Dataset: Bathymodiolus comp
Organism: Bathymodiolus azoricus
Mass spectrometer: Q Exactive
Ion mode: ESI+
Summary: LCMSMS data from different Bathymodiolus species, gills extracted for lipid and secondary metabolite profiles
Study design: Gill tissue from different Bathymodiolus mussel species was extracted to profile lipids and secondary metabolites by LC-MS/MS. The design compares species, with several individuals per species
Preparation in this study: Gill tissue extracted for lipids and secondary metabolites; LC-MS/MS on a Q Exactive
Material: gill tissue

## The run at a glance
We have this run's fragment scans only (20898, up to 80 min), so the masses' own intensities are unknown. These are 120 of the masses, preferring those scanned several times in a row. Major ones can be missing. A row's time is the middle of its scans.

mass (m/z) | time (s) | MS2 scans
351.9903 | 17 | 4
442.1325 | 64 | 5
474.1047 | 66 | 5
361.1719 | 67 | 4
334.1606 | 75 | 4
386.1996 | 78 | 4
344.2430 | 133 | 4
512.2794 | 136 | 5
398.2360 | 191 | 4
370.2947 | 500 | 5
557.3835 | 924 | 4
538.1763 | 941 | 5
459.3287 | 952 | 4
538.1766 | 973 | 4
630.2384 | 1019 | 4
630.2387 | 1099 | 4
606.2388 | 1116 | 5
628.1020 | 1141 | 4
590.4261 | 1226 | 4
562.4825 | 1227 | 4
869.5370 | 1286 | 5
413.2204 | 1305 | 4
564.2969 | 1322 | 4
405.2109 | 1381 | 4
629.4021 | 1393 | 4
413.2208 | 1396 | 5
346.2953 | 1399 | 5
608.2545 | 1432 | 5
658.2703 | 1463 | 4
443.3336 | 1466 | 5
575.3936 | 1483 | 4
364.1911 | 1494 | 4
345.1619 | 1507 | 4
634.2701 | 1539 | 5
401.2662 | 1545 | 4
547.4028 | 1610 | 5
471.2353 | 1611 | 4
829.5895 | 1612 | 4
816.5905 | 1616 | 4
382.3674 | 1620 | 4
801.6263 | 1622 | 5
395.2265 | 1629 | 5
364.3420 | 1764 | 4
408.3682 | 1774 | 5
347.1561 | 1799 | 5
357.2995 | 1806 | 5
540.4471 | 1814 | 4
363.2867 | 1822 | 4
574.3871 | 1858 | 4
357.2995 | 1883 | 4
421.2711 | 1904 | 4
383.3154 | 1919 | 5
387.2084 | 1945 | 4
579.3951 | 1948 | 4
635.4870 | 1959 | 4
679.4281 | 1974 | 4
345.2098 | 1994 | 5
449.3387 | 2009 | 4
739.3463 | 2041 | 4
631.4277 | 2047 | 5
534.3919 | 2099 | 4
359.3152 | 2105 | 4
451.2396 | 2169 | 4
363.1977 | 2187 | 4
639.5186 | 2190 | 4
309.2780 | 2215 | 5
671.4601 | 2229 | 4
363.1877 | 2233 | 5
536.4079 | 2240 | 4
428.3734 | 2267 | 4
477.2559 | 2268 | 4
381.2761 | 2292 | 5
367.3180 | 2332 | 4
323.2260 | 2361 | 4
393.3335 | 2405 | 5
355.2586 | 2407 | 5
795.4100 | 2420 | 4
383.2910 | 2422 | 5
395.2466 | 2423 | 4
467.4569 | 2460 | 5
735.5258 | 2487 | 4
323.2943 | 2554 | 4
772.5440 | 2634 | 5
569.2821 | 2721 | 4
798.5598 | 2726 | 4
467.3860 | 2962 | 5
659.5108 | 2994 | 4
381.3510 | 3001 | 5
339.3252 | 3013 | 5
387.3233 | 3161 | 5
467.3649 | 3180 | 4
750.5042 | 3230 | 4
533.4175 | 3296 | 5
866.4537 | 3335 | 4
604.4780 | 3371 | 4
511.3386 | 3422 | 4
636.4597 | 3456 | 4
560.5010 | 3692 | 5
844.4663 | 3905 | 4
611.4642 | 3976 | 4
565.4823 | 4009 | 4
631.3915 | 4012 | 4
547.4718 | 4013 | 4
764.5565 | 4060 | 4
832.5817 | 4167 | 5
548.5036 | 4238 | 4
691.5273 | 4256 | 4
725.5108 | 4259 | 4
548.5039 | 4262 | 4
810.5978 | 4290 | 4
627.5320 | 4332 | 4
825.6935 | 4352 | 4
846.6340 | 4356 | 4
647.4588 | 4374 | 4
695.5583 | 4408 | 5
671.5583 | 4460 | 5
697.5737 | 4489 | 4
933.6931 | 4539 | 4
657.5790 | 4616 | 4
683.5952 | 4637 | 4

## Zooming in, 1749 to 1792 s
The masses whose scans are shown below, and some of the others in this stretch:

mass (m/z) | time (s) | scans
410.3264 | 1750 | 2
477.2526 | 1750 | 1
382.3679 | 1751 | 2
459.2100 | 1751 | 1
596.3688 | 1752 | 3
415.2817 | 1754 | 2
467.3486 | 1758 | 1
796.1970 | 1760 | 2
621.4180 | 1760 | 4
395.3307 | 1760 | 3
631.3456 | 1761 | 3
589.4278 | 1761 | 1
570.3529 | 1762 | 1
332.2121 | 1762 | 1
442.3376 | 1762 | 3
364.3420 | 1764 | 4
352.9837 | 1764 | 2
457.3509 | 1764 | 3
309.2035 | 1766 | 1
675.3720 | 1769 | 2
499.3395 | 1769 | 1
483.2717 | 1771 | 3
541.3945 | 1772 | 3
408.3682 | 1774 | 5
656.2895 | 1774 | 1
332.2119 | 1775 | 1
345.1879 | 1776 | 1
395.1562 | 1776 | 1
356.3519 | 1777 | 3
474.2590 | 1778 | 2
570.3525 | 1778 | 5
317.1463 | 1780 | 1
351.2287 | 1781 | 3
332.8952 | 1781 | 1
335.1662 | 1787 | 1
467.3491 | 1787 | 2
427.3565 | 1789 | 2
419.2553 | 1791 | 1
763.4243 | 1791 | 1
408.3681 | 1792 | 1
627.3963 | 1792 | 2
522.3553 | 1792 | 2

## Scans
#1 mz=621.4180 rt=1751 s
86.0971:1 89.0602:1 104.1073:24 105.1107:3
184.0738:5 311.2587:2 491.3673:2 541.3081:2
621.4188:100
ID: Composition C30H62NaO11+; not identified further. This ion alone may not settle the call.

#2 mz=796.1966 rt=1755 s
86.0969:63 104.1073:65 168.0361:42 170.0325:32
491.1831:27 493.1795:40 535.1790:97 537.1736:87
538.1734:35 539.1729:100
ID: By mass alone: 104.1073 C5H14NO+, 86.0969 C5H12N+. Commonly read as 104.1073 (choline), though other structures fit. No confident formula. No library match.

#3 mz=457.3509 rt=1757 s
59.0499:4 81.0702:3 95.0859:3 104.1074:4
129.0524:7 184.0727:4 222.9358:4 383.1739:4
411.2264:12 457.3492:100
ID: By mass alone: 104.1074 C5H14NO+, 95.0859 C7H11+, 81.0702 C6H9+, 59.0499 C3H7O+. Commonly read as 104.1074 (choline), though other structures fit. No confident formula. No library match.

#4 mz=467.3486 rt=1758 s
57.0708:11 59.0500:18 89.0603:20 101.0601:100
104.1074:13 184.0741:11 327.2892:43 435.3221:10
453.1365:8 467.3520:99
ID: By mass alone: 104.1074 C5H14NO+, 101.0601 C5H9O2+, 89.0603 C4H9O2+, 59.0500 C3H7O+. Commonly read as 89.0603 (polyethylene glycol unit), though other structures fit. Candidate ion formulas, none certain: C26H47N2O5+, score 0.32. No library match.

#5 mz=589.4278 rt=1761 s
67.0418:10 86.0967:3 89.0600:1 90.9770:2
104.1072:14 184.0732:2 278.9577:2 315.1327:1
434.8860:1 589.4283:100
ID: By mass alone: 104.1072 C5H14NO+, 89.0600 C4H9O2+, 86.0967 C5H12N+. Commonly read as 104.1072 (choline), though other structures fit. No confident formula. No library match.

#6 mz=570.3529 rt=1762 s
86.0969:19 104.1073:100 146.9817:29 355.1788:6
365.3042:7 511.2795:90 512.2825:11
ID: Tentatively the lipid LPC 20:2 (C28H54NO7P, [M+Na]+). Confidence 0.54.
Peaks: 511.2795 C25H45NaO7P+ loss of C3H9N; 365.3042 C21H42NaO3+; 146.9817 C2H5NaO4P+; 104.1073 C5H14NO+; 86.0969 C5H12N+

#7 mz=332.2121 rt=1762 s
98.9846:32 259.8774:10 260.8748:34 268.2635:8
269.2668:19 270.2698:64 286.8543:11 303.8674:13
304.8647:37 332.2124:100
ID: No confident formula. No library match.

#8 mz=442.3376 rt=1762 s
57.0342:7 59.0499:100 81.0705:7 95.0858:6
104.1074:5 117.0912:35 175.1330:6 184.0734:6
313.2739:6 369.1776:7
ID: Likely PPG (7), CC(O)COC(C)COC(C)COC(C)COC(C)COC(C)COC(C)CO or a close isomer (C21H44O8, [M+NH4]+). Confidence 0.90. Class: Organooxygen compounds.
Peaks: 313.2739 C19H37O3+; 175.1330 C9H19O3+; 117.0912 C6H13O2+; 95.0858 C7H11+; 81.0705 C6H9+; 59.0499 C3H7O+; 57.0342 C3H5O+
Structure candidates for C21H44O8 [M+NH4]+, most likely first: PPG (7), CC(O)COC(C)COC(C)COC(C)COC(C)COC(C)COC(C)CO 0.33; CC(O)COCC(C)OCC(C)OCC(C)OCC(C)OCC(C)OCC(C)O 0.06; not listed 0.61

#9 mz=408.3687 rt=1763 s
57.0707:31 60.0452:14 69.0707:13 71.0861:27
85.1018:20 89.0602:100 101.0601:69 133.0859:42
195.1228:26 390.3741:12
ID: Likely formula C22H46O5 ([M+NH4]+, ion C22H50NO5+). Confidence 0.89. Class: Organooxygen compounds.
Peaks: 195.1228 C8H19O5+; 101.0601 C5H9O2+; 85.1018 C6H13+; 71.0861 C5H11+; 69.0707 C5H9+; 57.0707 C4H9+
Structure candidates for C22H46O5 [M+NH4]+, most likely first: 2-[2-[2-(2-tetradecoxyethoxy)ethoxy]ethoxy]ethanol, CCCCCCCCCCCCCCOCCOCCOCCOCCO 0.45; not listed 0.55

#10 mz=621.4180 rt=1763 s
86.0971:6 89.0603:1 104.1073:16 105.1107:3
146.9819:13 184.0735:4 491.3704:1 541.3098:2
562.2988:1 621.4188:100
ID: By mass alone: 104.1073 C5H14NO+, 89.0603 C4H9O2+, 86.0971 C5H12N+. Commonly read as 104.1073 (choline), though other structures fit. No confident formula. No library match.

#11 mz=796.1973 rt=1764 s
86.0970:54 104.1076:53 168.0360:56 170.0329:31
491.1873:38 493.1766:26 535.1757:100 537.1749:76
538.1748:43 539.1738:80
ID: By mass alone: 104.1076 C5H14NO+, 86.0970 C5H12N+. Commonly read as 104.1076 (choline), 86.0970 (leucine or isoleucine immonium), though other structures fit. No confident formula. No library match.

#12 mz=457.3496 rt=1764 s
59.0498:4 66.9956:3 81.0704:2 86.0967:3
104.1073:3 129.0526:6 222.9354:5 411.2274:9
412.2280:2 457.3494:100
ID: By mass alone: 104.1073 C5H14NO+, 86.0967 C5H12N+, 81.0704 C6H9+, 59.0498 C3H7O+. Commonly read as 104.1073 (choline), though other structures fit. No confident formula. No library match.

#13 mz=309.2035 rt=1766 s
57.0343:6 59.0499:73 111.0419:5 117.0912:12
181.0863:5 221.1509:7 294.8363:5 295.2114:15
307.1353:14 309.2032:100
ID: Likely formula C16H30O4 ([M+Na]+, ion C16H30NaO4+). This scan alone may not settle the call. Confidence 0.76.
Peaks: 309.2032 C16H30NaO4+ precursor; 221.1509 C12H22NaO2+ loss of C4H8O2; 117.0912 C6H13O2+; 111.0419 C4H8NaO2+; 59.0499 C3H7O+; 57.0343 C3H5O+
Structure candidates for C16H30O4 [M+Na]+, most likely first: 3-butanoyloxydodecanoic acid, CCCCCCCCCC(CC(=O)O)OC(=O)CCC 0.21; not listed 0.79

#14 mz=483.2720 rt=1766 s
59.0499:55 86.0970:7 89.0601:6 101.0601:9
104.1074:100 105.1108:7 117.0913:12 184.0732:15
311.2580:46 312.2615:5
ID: Composition C22H44O9P+; not identified further. Confidence 0.96. Class: Glycerophospholipids.
Peaks: 311.2580 C19H35O3+; 117.0913 C6H13O2+; 101.0601 C5H9O2+; 89.0601 C4H9O2+; 59.0499 C3H7O+

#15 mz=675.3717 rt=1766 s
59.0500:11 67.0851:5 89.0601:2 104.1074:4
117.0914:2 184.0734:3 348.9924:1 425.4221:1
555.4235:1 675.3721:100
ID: By mass alone: 117.0914 C6H13O2+, 104.1074 C5H14NO+, 89.0601 C4H9O2+, 59.0500 C3H7O+. Commonly read as 104.1074 (choline), though other structures fit. No confident formula. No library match.

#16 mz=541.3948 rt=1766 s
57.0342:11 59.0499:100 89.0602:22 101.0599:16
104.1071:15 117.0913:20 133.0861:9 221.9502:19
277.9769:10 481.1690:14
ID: Likely PPG (9), CC(O)COC(C)COC(C)COC(C)COC(C)COC(C)COC(C)COC(C)COC(C)CO or a close isomer (C27H56O10, [M+H]+). Confidence 0.76. Class: Organooxygen compounds.
Peaks: 133.0861 C6H13O3+; 117.0913 C6H13O2+; 101.0599 C5H9O2+; 89.0602 C4H9O2+; 59.0499 C3H7O+; 57.0342 C3H5O+
Structure candidates for C27H56O10 [M+H]+, most likely first: PPG (9), CC(O)COC(C)COC(C)COC(C)COC(C)COC(C)COC(C)COC(C)COC(C)CO 0.49; not listed 0.51

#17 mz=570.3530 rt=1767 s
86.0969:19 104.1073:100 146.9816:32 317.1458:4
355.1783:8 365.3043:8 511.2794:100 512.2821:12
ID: Tentatively the lipid LPC 20:2 (C28H54NO7P, [M+Na]+). Confidence 0.54.
Peaks: 511.2794 C25H45NaO7P+ loss of C3H9N; 365.3043 C21H42NaO3+; 146.9816 C2H5NaO4P+; 104.1073 C5H14NO+; 86.0969 C5H12N+

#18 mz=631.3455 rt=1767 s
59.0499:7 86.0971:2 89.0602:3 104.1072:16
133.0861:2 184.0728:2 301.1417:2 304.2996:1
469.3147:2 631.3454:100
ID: By mass alone: 133.0861 C6H13O3+, 104.1072 C5H14NO+, 89.0602 C4H9O2+, 86.0971 C5H12N+, 59.0499 C3H7O+. Commonly read as 104.1072 (choline), 89.0602 (polyethylene glycol unit), though other structures fit. No confident formula. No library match.

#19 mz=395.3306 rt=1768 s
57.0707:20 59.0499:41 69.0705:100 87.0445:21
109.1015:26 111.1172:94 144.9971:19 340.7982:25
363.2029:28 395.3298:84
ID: Tentative composition C28H43O+. Confidence 0.90.
Peaks: 395.3298 C28H43O+ precursor; 111.1172 C8H15+; 109.1015 C8H13+; 69.0705 C5H9+; 59.0499 C3H7O+; 57.0707 C4H9+
Structure candidates for C28H44O2 [M+H-H2O]+, most likely first: 25-hydroxyvitamin D2, C=C1CCC(O)CC1=CC=C1CCCC2(C)C1CCC2C(C)C=CC(C)C(C)(C)O 0.18; C=C1CCC(O)CC1=CC=C1CCCC2(C)C(C(C)C=CCC(C)(C)O)CCC12C 0.08; not listed 0.74

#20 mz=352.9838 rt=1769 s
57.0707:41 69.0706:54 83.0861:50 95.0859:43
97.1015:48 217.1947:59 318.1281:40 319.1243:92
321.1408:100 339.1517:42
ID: By mass alone: 97.1015 C7H13+, 95.0859 C7H11+, 83.0861 C6H11+, 69.0706 C5H9+, 57.0707 C4H9+. No confident formula. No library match.

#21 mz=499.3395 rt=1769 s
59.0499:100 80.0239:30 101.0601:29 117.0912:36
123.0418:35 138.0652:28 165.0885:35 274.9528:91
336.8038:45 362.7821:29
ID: By mass alone: 117.0912 C6H13O2+, 101.0601 C5H9O2+, 80.0239 C3H2N3+, 59.0499 C3H7O+. No confident formula. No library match.

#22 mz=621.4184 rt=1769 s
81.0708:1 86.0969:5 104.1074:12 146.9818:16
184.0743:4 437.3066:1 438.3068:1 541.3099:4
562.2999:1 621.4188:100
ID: By mass alone: 104.1074 C5H14NO+, 86.0969 C5H12N+. Commonly read as 104.1074 (choline), though other structures fit. No confident formula. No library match.

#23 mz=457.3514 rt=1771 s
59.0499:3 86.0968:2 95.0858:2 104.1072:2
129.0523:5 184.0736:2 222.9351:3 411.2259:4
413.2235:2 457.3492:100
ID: By mass alone: 104.1072 C5H14NO+, 95.0858 C7H11+, 86.0968 C5H12N+, 59.0499 C3H7O+. Commonly read as 104.1072 (choline), though other structures fit. No confident formula. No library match.

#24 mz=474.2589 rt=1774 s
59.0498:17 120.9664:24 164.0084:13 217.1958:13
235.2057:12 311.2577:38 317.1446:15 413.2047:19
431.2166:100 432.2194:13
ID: Probably LPE 16:1, C21H42NO7P, as [M+Na]+. Confidence 0.83.
Peaks: 431.2166 C19H37NaO7P+ loss of C2H5N; 235.2057 C16H27O+; 217.1958 C16H25+; 164.0084 C2H8NNaO4P+; 59.0498 C3H7O+

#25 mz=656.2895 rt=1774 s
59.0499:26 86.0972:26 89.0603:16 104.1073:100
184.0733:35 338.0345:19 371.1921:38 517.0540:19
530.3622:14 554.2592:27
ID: By mass alone: 104.1073 C5H14NO+, 89.0603 C4H9O2+, 86.0972 C5H12N+, 59.0499 C3H7O+. Commonly read as 104.1073 (choline), 89.0603 (polyethylene glycol unit), though other structures fit. No confident formula. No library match.

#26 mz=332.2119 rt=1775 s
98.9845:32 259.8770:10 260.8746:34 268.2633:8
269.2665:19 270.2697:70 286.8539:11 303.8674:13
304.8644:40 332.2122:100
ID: No confident formula. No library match.

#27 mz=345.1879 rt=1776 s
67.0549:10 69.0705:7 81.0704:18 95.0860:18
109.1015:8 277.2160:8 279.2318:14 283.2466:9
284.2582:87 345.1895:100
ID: By mass alone: 109.1015 C8H13+, 95.0860 C7H11+, 81.0704 C6H9+, 69.0705 C5H9+, 67.0549 C5H7+. No confident formula. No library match.

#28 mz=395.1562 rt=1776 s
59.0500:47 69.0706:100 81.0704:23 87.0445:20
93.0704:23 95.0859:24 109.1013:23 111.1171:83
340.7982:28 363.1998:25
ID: By mass alone: 111.1171 C8H15+, 109.1013 C8H13+, 95.0859 C7H11+, 93.0704 C7H9+, 87.0445 C4H7O2+, 81.0704 C6H9+, 69.0706 C5H9+, 59.0500 C3H7O+. Candidate ion formulas, none certain: C16H27O11+, score 0.25; C17H23N4O7+, score 0.11. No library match.

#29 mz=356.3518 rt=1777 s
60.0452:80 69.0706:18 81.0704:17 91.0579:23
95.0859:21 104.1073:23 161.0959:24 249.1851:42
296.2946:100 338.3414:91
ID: Likely formula C22H45NO2 ([M+H]+, ion C22H46NO2+). Confidence 0.97.
Peaks: 338.3414 C22H44NO+ loss of H2O; 296.2946 C19H38NO+ loss of C3H8O; 104.1073 C5H14NO+; 95.0859 C7H11+; 81.0704 C6H9+; 69.0706 C5H9+; 60.0452 C2H6NO+

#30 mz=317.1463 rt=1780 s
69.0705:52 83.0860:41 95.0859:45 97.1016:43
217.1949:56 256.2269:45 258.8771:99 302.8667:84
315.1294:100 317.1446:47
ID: By mass alone: 97.1016 C7H13+, 95.0859 C7H11+, 83.0860 C6H11+, 69.0705 C5H9+. No confident formula. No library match.

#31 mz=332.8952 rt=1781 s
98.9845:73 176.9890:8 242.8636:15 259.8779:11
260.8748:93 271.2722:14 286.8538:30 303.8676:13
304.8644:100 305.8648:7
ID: Reads as inorganic or metal-containing ion. Confidence 0.80.

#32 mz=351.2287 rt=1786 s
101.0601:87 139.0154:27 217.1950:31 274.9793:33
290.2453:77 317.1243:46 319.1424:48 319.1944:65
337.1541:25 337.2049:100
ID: By mass alone: 101.0601 C5H9O2+. No confident formula. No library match.

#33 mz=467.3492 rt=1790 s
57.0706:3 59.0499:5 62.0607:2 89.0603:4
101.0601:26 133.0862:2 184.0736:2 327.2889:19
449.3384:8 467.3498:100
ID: Candidate ion formulas, none certain: C24H52O6P+, score 0.50; C29H48NaO3+, score 0.26; C26H47N2O5+, score 0.23. The first would be C24H51O6P as [M+H]+. Assuming C24H52O6P+: fragments: 449.3384 C24H50O5P+, 327.2889 C20H39O3+, 101.0601 C5H9O2+, 59.0499 C3H7O+, 57.0706 C4H9+. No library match.

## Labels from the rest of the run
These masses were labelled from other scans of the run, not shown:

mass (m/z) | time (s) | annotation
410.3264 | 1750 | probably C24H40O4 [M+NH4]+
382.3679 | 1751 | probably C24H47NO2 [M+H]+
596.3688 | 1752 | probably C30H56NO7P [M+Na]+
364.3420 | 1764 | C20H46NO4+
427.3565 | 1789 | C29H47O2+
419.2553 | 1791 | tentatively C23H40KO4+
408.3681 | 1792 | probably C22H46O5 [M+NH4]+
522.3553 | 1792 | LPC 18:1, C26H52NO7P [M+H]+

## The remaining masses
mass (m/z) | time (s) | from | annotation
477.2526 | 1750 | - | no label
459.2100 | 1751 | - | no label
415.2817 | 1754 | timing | probably [M+Na]+ of the molecule that gives 410.3264 (C24H40O4)
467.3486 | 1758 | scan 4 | no label
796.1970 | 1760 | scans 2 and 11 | no label
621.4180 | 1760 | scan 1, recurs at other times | probably C30H62NaO11+ (perhaps background, or a peak's tail)
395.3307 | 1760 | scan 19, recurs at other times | tentatively C28H43O+ (perhaps background, or a peak's tail)
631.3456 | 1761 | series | likely an ethoxylated polymer, one of a series 44.026 Da apart in neutral mass
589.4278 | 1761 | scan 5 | no label
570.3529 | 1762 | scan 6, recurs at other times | tentatively LPC 20:2, C28H54NO7P [M+Na]+ (perhaps background, or a peak's tail)
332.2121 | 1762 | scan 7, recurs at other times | no label (perhaps background, or a peak's tail)
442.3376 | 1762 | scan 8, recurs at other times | likely PPG (7) or an isomer, C21H44O8 [M+NH4]+, usually a lab contaminant (perhaps background, or a peak's tail)
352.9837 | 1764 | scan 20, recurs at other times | no label (perhaps background, or a peak's tail)
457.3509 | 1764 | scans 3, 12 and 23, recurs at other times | no label (perhaps background, or a peak's tail)
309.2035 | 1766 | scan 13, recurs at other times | probably C16H30O4 [M+Na]+ (perhaps background, or a peak's tail)
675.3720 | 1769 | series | likely an ethoxylated polymer, one of a series 44.026 Da apart in neutral mass
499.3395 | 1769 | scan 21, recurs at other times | no label (perhaps background, or a peak's tail)
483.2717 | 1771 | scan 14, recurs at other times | C22H44O9P+ (perhaps background, or a peak's tail)
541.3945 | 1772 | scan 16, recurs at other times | likely PPG (9) or an isomer, C27H56O10 [M+H]+, usually a lab contaminant (perhaps background, or a peak's tail)
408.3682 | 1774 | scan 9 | probably C22H46O5 [M+NH4]+
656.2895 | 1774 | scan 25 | no label
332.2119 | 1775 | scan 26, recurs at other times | no label (perhaps background, or a peak's tail)
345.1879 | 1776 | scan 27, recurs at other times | no label (perhaps background, or a peak's tail)
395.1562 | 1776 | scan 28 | no label
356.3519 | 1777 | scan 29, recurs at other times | probably C22H45NO2 [M+H]+ (perhaps background, or a peak's tail)
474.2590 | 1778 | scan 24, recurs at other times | likely LPE 16:1, C21H42NO7P [M+Na]+ (perhaps background, or a peak's tail)
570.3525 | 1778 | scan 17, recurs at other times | tentatively LPC 20:2, C28H54NO7P [M+Na]+ (perhaps background, or a peak's tail)
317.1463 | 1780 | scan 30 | no label
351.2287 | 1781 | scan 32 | no label
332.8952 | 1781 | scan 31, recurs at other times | probably an inorganic or metal-containing ion (perhaps background, or a peak's tail)
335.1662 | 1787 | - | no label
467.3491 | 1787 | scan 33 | no label
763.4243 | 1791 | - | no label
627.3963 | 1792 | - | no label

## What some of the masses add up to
- At 1750 s, 2 masses probably come from one molecule, C24H40O4: 410.3264 [M+NH4]+ and 415.2817 [M+Na]+.